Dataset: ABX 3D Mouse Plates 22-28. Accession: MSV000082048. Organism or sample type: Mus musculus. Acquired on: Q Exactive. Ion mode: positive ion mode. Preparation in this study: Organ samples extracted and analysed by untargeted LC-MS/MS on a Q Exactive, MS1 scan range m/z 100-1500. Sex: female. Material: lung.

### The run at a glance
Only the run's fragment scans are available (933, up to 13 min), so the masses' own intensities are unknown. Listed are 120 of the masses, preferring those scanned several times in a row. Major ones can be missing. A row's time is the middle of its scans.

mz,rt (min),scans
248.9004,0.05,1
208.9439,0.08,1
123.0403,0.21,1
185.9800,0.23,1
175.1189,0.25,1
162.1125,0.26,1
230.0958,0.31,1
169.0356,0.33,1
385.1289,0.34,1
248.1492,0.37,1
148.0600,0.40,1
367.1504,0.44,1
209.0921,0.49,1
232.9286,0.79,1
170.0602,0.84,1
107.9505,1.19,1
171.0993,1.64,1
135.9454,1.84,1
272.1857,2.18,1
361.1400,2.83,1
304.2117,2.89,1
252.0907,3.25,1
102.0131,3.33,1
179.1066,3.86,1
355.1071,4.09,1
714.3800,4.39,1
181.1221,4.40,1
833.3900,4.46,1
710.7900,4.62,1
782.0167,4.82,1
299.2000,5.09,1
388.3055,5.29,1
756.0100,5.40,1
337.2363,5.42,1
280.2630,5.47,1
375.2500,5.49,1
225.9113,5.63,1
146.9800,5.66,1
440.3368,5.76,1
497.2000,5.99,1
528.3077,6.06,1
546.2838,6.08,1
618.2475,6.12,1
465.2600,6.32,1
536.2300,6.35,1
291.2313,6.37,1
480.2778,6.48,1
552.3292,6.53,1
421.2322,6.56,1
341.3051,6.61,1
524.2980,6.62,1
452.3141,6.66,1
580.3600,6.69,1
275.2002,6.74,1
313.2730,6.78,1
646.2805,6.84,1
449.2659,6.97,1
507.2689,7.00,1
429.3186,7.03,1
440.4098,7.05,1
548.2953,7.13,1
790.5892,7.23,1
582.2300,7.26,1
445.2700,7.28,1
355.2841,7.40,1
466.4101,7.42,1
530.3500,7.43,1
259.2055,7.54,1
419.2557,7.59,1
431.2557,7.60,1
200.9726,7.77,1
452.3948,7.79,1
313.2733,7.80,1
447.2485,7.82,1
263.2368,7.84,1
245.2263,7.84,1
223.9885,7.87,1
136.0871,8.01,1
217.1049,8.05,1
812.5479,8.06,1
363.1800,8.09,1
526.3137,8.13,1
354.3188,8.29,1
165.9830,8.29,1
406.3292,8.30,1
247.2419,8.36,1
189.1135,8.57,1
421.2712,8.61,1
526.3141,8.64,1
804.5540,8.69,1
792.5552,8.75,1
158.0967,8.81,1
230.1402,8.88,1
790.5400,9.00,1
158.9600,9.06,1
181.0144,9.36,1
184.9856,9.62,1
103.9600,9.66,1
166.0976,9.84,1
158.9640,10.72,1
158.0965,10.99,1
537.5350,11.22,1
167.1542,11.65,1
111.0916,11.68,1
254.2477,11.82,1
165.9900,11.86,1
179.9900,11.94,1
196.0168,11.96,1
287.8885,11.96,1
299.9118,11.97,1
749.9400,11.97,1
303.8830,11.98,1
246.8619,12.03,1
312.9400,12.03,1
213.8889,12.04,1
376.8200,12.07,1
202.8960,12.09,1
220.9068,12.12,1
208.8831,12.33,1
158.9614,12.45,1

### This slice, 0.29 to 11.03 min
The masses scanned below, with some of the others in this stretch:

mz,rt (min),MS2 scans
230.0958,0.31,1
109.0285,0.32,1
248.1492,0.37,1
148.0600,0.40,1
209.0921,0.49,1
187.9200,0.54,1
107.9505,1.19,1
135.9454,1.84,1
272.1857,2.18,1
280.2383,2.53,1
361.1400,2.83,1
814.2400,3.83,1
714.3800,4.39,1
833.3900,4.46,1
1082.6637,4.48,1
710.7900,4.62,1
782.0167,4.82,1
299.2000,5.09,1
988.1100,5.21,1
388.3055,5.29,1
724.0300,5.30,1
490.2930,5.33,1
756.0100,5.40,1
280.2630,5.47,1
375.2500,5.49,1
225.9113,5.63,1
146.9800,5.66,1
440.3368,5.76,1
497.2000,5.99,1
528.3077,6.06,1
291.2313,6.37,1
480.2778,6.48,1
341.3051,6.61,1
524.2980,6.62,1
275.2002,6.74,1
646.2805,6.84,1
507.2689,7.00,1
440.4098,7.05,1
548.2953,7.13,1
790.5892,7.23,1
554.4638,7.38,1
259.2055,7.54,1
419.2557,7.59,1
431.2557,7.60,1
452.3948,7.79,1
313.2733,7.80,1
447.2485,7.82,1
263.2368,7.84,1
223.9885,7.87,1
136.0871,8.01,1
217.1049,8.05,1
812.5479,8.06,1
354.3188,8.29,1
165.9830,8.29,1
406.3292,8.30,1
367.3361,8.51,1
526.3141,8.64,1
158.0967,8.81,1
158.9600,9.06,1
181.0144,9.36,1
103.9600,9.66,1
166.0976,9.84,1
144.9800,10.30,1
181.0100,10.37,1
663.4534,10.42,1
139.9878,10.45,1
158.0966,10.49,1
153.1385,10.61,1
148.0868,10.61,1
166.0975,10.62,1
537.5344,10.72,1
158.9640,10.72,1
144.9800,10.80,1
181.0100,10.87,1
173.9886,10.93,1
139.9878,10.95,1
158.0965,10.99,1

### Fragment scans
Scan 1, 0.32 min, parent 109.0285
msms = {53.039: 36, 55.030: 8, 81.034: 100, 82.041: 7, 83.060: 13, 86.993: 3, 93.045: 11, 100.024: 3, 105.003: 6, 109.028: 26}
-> Composition C6H5O2+; not identified further.
Fragment ions: m/z 109.028 C6H5O2+ (precursor); m/z 81.034 C5H5O+ loss of CO; m/z 53.039 C4H5+ loss of C2O2
Ranked candidates: 1,4-benzoquinone, O=C1C=CC(=O)C=C1 as [M+H]+ (0.27); 5-Hydroxymethyl-2-furancarboxaldehyde, O=Cc1ccc(CO)o1 as [M+H-H2O]+ (0.10); 1,2-Benzoquinone, O=C1C=CC=CC1=O as [M+H]+ (0.06); other (0.57)

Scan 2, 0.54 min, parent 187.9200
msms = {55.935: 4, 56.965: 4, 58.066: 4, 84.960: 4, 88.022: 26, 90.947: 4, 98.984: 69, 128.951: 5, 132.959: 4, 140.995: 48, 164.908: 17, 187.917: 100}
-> Likely inorganic or metal-containing ion.

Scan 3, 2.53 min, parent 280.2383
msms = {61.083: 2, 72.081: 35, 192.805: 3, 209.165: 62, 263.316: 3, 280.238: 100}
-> Ion C16H30N3O+, likely [M+H]+ of C16H29N3O; structure open.
Fragment ions: m/z 280.238 C16H30N3O+ (precursor); m/z 209.165 C12H21N2O+ loss of C4H9N; m/z 72.081 C4H10N+
Ranked candidates for C16H29N3O [M+H]+: CC(C)CC1(c2nnc(CCNC(C)C)o2)CCCC1 (0.05); CC(C)NCc1nnc(C2CCC(C(C)(C)C)CC2)o1 (0.03); CCCNCCc1nnc(C2(CC(C)C)CCCC2)o1 (0.03); other (0.89)

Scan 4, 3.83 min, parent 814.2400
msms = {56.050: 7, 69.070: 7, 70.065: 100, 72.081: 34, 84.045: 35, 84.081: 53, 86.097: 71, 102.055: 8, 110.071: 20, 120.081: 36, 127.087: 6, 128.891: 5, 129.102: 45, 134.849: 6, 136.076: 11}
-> Fragments with one fitting formula: 136.076 C8H10NO+, 127.087 C6H11N2O+, 120.081 C8H10N+, 110.071 C5H8N3+, 102.055 C4H8NO2+, 86.097 C5H12N+, 84.081 C5H10N+, 84.045 C4H6NO+, 72.081 C4H10N+, 70.065 C4H8N+, 69.070 C5H9+, 56.050 C3H6N+. Often a marker: 120.081 (phenylalanine immonium), 110.071 (histidine immonium), 86.097 (leucine or isoleucine immonium); isomers are possible.

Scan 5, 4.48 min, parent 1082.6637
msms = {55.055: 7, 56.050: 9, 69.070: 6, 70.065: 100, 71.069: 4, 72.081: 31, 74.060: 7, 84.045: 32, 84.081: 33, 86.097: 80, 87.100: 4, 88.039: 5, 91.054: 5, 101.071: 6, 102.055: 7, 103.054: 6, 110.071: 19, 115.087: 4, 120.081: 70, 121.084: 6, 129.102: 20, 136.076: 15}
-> Fragments with one fitting formula: 136.076 C8H10NO+, 129.102 C6H13N2O+, 120.081 C8H10N+, 110.071 C5H8N3+, 103.054 C8H7+, 102.055 C4H8NO2+, 101.071 C4H9N2O+, 88.039 C3H6NO2+, 86.097 C5H12N+, 84.081 C5H10N+, 84.045 C4H6NO+, 74.060 C3H8NO+, 72.081 C4H10N+, 70.065 C4H8N+, 69.070 C5H9+, 56.050 C3H6N+, 55.055 C4H7+. Often a marker: 136.076 (tyrosine immonium), 120.081 (phenylalanine immonium), 110.071 (histidine immonium); isomers are possible.

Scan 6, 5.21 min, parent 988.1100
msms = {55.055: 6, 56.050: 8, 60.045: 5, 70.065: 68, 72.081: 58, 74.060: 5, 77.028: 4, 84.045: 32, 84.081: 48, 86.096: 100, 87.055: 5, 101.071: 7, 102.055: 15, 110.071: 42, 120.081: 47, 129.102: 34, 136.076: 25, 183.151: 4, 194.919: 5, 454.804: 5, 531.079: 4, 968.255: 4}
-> Fragments with one fitting formula: 136.076 C8H10NO+, 129.102 C6H13N2O+, 120.081 C8H10N+, 110.071 C5H8N3+, 102.055 C4H8NO2+, 101.071 C4H9N2O+, 87.055 C3H7N2O+, 86.096 C5H12N+, 84.081 C5H10N+, 84.045 C4H6NO+, 74.060 C3H8NO+, 72.081 C4H10N+, 70.065 C4H8N+, 56.050 C3H6N+, 55.055 C4H7+. Often a marker: 136.076 (tyrosine immonium), 120.081 (phenylalanine immonium), 110.071 (histidine immonium); isomers are possible.

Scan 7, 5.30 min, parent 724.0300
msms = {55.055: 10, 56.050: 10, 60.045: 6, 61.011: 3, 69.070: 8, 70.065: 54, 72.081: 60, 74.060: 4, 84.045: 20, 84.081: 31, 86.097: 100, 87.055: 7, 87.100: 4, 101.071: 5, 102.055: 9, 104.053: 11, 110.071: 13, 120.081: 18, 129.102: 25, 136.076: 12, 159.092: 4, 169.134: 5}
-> Fragments with one fitting formula: 136.076 C8H10NO+, 129.102 C6H13N2O+, 120.081 C8H10N+, 110.071 C5H8N3+, 102.055 C4H8NO2+, 87.055 C3H7N2O+, 86.097 C5H12N+, 84.081 C5H10N+, 84.045 C4H6NO+, 72.081 C4H10N+, 70.065 C4H8N+, 69.070 C5H9+, 60.045 C2H6NO+, 56.050 C3H6N+, 55.055 C4H7+. Often a marker: 120.081 (phenylalanine immonium), 86.097 (leucine or isoleucine immonium), 84.081 (lysine or pipecolate immonium); isomers are possible.

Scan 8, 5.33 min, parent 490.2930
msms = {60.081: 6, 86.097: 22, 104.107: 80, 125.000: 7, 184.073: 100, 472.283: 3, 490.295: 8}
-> Lipid: LPC 16:3 (C24H44NO7P, [M+H]+). The chain is known only by its carbons and double bonds.
Fragment ions: m/z 490.295 C24H45NO7P+ (precursor); m/z 184.073 C5H15NO4P+; m/z 125.000 C2H6O4P+; m/z 104.107 C5H14NO+; m/z 86.097 C5H12N+; m/z 60.081 C3H10N+

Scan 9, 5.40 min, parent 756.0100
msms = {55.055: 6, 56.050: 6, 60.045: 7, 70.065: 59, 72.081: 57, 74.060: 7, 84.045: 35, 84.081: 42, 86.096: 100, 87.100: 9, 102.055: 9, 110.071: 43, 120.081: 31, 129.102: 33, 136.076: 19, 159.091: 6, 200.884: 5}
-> Fragments with one fitting formula: 159.091 C10H11N2+, 136.076 C8H10NO+, 129.102 C6H13N2O+, 120.081 C8H10N+, 110.071 C5H8N3+, 102.055 C4H8NO2+, 86.096 C5H12N+, 84.081 C5H10N+, 84.045 C4H6NO+, 74.060 C3H8NO+, 72.081 C4H10N+, 70.065 C4H8N+, 60.045 C2H6NO+, 56.050 C3H6N+, 55.055 C4H7+. Often a marker: 136.076 (tyrosine immonium), 120.081 (phenylalanine immonium), 110.071 (histidine immonium); isomers are possible.

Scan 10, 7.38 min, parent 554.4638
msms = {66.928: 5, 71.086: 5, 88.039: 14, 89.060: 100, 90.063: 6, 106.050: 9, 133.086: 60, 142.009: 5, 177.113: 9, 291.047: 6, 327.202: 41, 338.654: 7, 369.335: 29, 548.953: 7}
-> Ion C29H64NO8+, likely [M+NH4]+ of C29H60O8; structure open.
Fragment ions: m/z 327.202 C14H31O8+; m/z 71.086 C5H11+
Ranked candidates for C29H60O8 [M+NH4]+: CCCCCCCCCCCCCCCOCCOCCOCCOCCOCCOCCOCCO (0.24); CCCCCCCCCCCCCC(C)OCCOCCOCCOCCOCCOCCOCCO (in silico) (0.06); other (0.70)

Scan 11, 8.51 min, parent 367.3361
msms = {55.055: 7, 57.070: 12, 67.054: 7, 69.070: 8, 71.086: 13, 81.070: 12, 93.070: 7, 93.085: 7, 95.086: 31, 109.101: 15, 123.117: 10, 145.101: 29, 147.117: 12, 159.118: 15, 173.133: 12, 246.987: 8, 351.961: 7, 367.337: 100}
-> Composition C27H43+; not identified further. Class: Steroids and steroid derivatives.
Fragment ions: m/z 367.337 C27H43+ (precursor); m/z 173.133 C13H17+ loss of C14H26; m/z 159.118 C12H15+; m/z 147.117 C11H15+; m/z 145.101 C11H13+; m/z 123.117 C9H15+; m/z 109.101 C8H13+; m/z 95.086 C7H11+; m/z 93.070 C7H9+; m/z 81.070 C6H9+; m/z 71.086 C5H11+; m/z 69.070 C5H9+; m/z 67.054 C5H7+; m/z 57.070 C4H9+; m/z 55.055 C4H7+

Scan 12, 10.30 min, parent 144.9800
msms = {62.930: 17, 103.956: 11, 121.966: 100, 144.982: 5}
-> Likely inorganic or metal-containing ion. This scan alone may not settle the call.

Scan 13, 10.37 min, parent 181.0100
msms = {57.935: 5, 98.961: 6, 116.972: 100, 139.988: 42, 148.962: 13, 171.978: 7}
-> Likely inorganic or metal-containing ion.

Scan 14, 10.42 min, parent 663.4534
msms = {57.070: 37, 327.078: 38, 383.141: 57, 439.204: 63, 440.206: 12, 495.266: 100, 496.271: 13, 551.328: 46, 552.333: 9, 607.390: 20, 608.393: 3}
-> [M+H]+ of C42H63O4P, probably Tris(2,4-di-tert-butylphenyl)phosphate, CC(C)(C)c1ccc(OP(=O)(Oc2ccc(C(C)(C)C)cc2C(C)(C)C)Oc2ccc(C(C)(C)C)cc2C(C)(C)C)c(C(C)(C)C)c1. Class: Organic phosphoric acids and derivatives.
Fragment ions: m/z 607.390 C38H56O4P+ loss of C4H8; m/z 551.328 C34H48O4P+ loss of C8H16; m/z 495.266 C30H40O4P+ loss of C12H24; m/z 439.204 C26H32O4P+; m/z 383.141 C22H24O4P+; m/z 327.078 C18H16O4P+; m/z 57.070 C4H9+ (*C(C)(C)C)
Ranked candidates for C42H63O4P [M+H]+: Tris(2,4-di-tert-butylphenyl)phosphate, CC(C)(C)c1ccc(OP(=O)(Oc2ccc(C(C)(C)C)cc2C(C)(C)C)Oc2ccc(C(C)(C)C)cc2C(C)(C)C)c(C(C)(C)C)c1 (0.81); other (0.19)

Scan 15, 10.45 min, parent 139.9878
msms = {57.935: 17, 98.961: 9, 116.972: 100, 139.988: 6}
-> Likely inorganic or metal-containing ion.

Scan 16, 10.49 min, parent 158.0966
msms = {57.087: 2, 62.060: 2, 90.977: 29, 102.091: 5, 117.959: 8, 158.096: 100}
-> Likely inorganic or metal-containing ion. This scan alone may not settle the call.

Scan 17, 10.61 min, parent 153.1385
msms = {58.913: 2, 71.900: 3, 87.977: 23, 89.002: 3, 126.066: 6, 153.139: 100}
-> Tentative composition C9H17N2+. This scan alone may not settle the call.

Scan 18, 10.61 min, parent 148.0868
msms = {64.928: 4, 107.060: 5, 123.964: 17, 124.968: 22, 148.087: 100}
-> Composition C8H10N3+; not identified further. This scan alone may not settle the call.

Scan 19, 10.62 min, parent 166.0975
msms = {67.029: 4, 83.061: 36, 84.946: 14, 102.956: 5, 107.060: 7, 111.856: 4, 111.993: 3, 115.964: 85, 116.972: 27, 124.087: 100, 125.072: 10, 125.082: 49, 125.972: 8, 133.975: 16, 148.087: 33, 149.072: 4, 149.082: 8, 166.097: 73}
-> Ion C8H12N3O+, likely [M+H]+ of C8H11N3O; structure open.

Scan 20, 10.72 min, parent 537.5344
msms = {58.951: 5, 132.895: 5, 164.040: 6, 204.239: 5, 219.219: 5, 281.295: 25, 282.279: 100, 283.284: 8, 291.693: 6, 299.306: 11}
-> [M+H]+ of C34H68N2O2; a weak lead is N-[2-(hexadecanoylamino)ethyl]hexadecanamide, CCCCCCCCCCCCCCCC(=O)NCCNC(=O)CCCCCCCCCCCCCCC or something close to it. Class: Fatty Acyls.
Fragment ions: m/z 299.306 C18H39N2O+; m/z 282.279 C18H36NO+; m/z 281.295 C18H37N2+

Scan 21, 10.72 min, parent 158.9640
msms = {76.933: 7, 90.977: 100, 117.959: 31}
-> Likely salt cluster ion.

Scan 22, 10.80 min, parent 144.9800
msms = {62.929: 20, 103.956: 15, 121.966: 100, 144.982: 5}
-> Likely inorganic or metal-containing ion. This scan alone may not settle the call.

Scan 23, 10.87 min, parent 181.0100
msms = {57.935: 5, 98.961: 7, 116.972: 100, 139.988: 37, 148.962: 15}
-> Likely inorganic or metal-containing ion.

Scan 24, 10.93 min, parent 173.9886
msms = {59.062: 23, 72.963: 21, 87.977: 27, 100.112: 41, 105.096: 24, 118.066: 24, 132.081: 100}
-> No confident match or formula.

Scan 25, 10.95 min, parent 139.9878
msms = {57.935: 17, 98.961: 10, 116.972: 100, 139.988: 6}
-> Likely inorganic or metal-containing ion.

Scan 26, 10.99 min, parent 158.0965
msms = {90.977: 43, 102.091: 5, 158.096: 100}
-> Likely inorganic or metal-containing ion. This scan alone may not settle the call.

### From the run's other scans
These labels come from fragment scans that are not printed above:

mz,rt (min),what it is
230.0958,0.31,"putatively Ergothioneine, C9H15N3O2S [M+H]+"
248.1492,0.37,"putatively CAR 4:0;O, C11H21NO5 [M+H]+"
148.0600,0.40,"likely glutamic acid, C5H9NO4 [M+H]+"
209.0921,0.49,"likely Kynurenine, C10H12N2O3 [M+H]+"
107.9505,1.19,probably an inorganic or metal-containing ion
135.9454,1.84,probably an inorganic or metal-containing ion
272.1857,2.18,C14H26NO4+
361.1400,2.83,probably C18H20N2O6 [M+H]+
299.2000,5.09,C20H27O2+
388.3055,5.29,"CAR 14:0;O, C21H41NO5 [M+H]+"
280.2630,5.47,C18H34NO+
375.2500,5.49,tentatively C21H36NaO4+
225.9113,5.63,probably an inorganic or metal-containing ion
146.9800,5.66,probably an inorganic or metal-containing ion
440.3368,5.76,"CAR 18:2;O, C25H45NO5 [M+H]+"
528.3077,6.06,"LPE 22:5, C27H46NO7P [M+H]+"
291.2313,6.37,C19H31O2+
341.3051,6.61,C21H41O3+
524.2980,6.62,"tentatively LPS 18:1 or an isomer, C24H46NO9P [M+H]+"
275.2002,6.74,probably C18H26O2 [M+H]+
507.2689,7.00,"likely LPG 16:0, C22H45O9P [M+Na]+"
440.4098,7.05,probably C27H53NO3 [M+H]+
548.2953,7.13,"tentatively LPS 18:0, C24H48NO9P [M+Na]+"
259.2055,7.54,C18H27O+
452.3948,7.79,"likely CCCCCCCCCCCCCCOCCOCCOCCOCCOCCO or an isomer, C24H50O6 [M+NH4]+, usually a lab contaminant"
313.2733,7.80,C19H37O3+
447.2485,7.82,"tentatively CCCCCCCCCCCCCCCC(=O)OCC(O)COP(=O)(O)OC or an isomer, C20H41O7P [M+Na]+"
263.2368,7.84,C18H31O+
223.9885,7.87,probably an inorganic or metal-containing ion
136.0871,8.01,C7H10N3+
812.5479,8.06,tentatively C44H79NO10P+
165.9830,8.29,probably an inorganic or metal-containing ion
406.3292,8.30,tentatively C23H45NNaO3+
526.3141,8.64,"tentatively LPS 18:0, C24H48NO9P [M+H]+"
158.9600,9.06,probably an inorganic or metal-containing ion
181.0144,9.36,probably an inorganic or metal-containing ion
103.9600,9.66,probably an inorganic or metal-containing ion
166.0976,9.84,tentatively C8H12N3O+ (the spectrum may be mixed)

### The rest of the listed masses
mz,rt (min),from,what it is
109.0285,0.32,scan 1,C6H5O2+
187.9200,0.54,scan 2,probably an inorganic or metal-containing ion
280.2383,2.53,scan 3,probably C16H29N3O [M+H]+
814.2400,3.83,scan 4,no label
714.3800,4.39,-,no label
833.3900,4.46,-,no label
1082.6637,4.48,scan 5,no label
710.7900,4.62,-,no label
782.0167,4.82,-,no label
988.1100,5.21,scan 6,no label
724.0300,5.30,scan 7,no label
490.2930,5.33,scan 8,"LPC 16:3, C24H44NO7P [M+H]+"
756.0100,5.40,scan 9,no label
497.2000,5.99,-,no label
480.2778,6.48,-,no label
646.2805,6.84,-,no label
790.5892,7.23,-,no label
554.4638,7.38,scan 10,probably C29H60O8 [M+NH4]+
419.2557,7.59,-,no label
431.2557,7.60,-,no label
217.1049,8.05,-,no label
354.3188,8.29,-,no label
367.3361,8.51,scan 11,C27H43+
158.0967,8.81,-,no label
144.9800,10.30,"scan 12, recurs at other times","probably an inorganic or metal-containing ion (perhaps background, or a peak's tail)"
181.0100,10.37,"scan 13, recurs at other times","probably an inorganic or metal-containing ion (perhaps background, or a peak's tail)"
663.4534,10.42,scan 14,"likely Tris(2,4-di-tert-butylphenyl)phosphate, C42H63O4P [M+H]+, usually a lab contaminant"
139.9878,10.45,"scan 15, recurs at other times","probably an inorganic or metal-containing ion (perhaps background, or a peak's tail)"
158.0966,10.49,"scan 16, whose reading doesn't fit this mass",no label
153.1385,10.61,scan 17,tentatively C9H17N2+
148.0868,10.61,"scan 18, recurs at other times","probably C8H10N3+ (perhaps background, or a peak's tail)"
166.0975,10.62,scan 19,probably C8H11N3O [M+H]+
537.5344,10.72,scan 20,"tentatively N-[2-(hexadecanoylamino)ethyl]hexadecanamide or an isomer, C34H68N2O2 [M+H]+, usually a lab contaminant"
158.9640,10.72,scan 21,probably a salt cluster ion
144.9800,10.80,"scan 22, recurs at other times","probably an inorganic or metal-containing ion (perhaps background, or a peak's tail)"
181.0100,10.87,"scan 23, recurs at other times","probably an inorganic or metal-containing ion (perhaps background, or a peak's tail)"
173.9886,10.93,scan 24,no label
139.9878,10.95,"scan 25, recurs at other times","probably an inorganic or metal-containing ion (perhaps background, or a peak's tail)"
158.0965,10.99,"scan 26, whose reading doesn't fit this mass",no label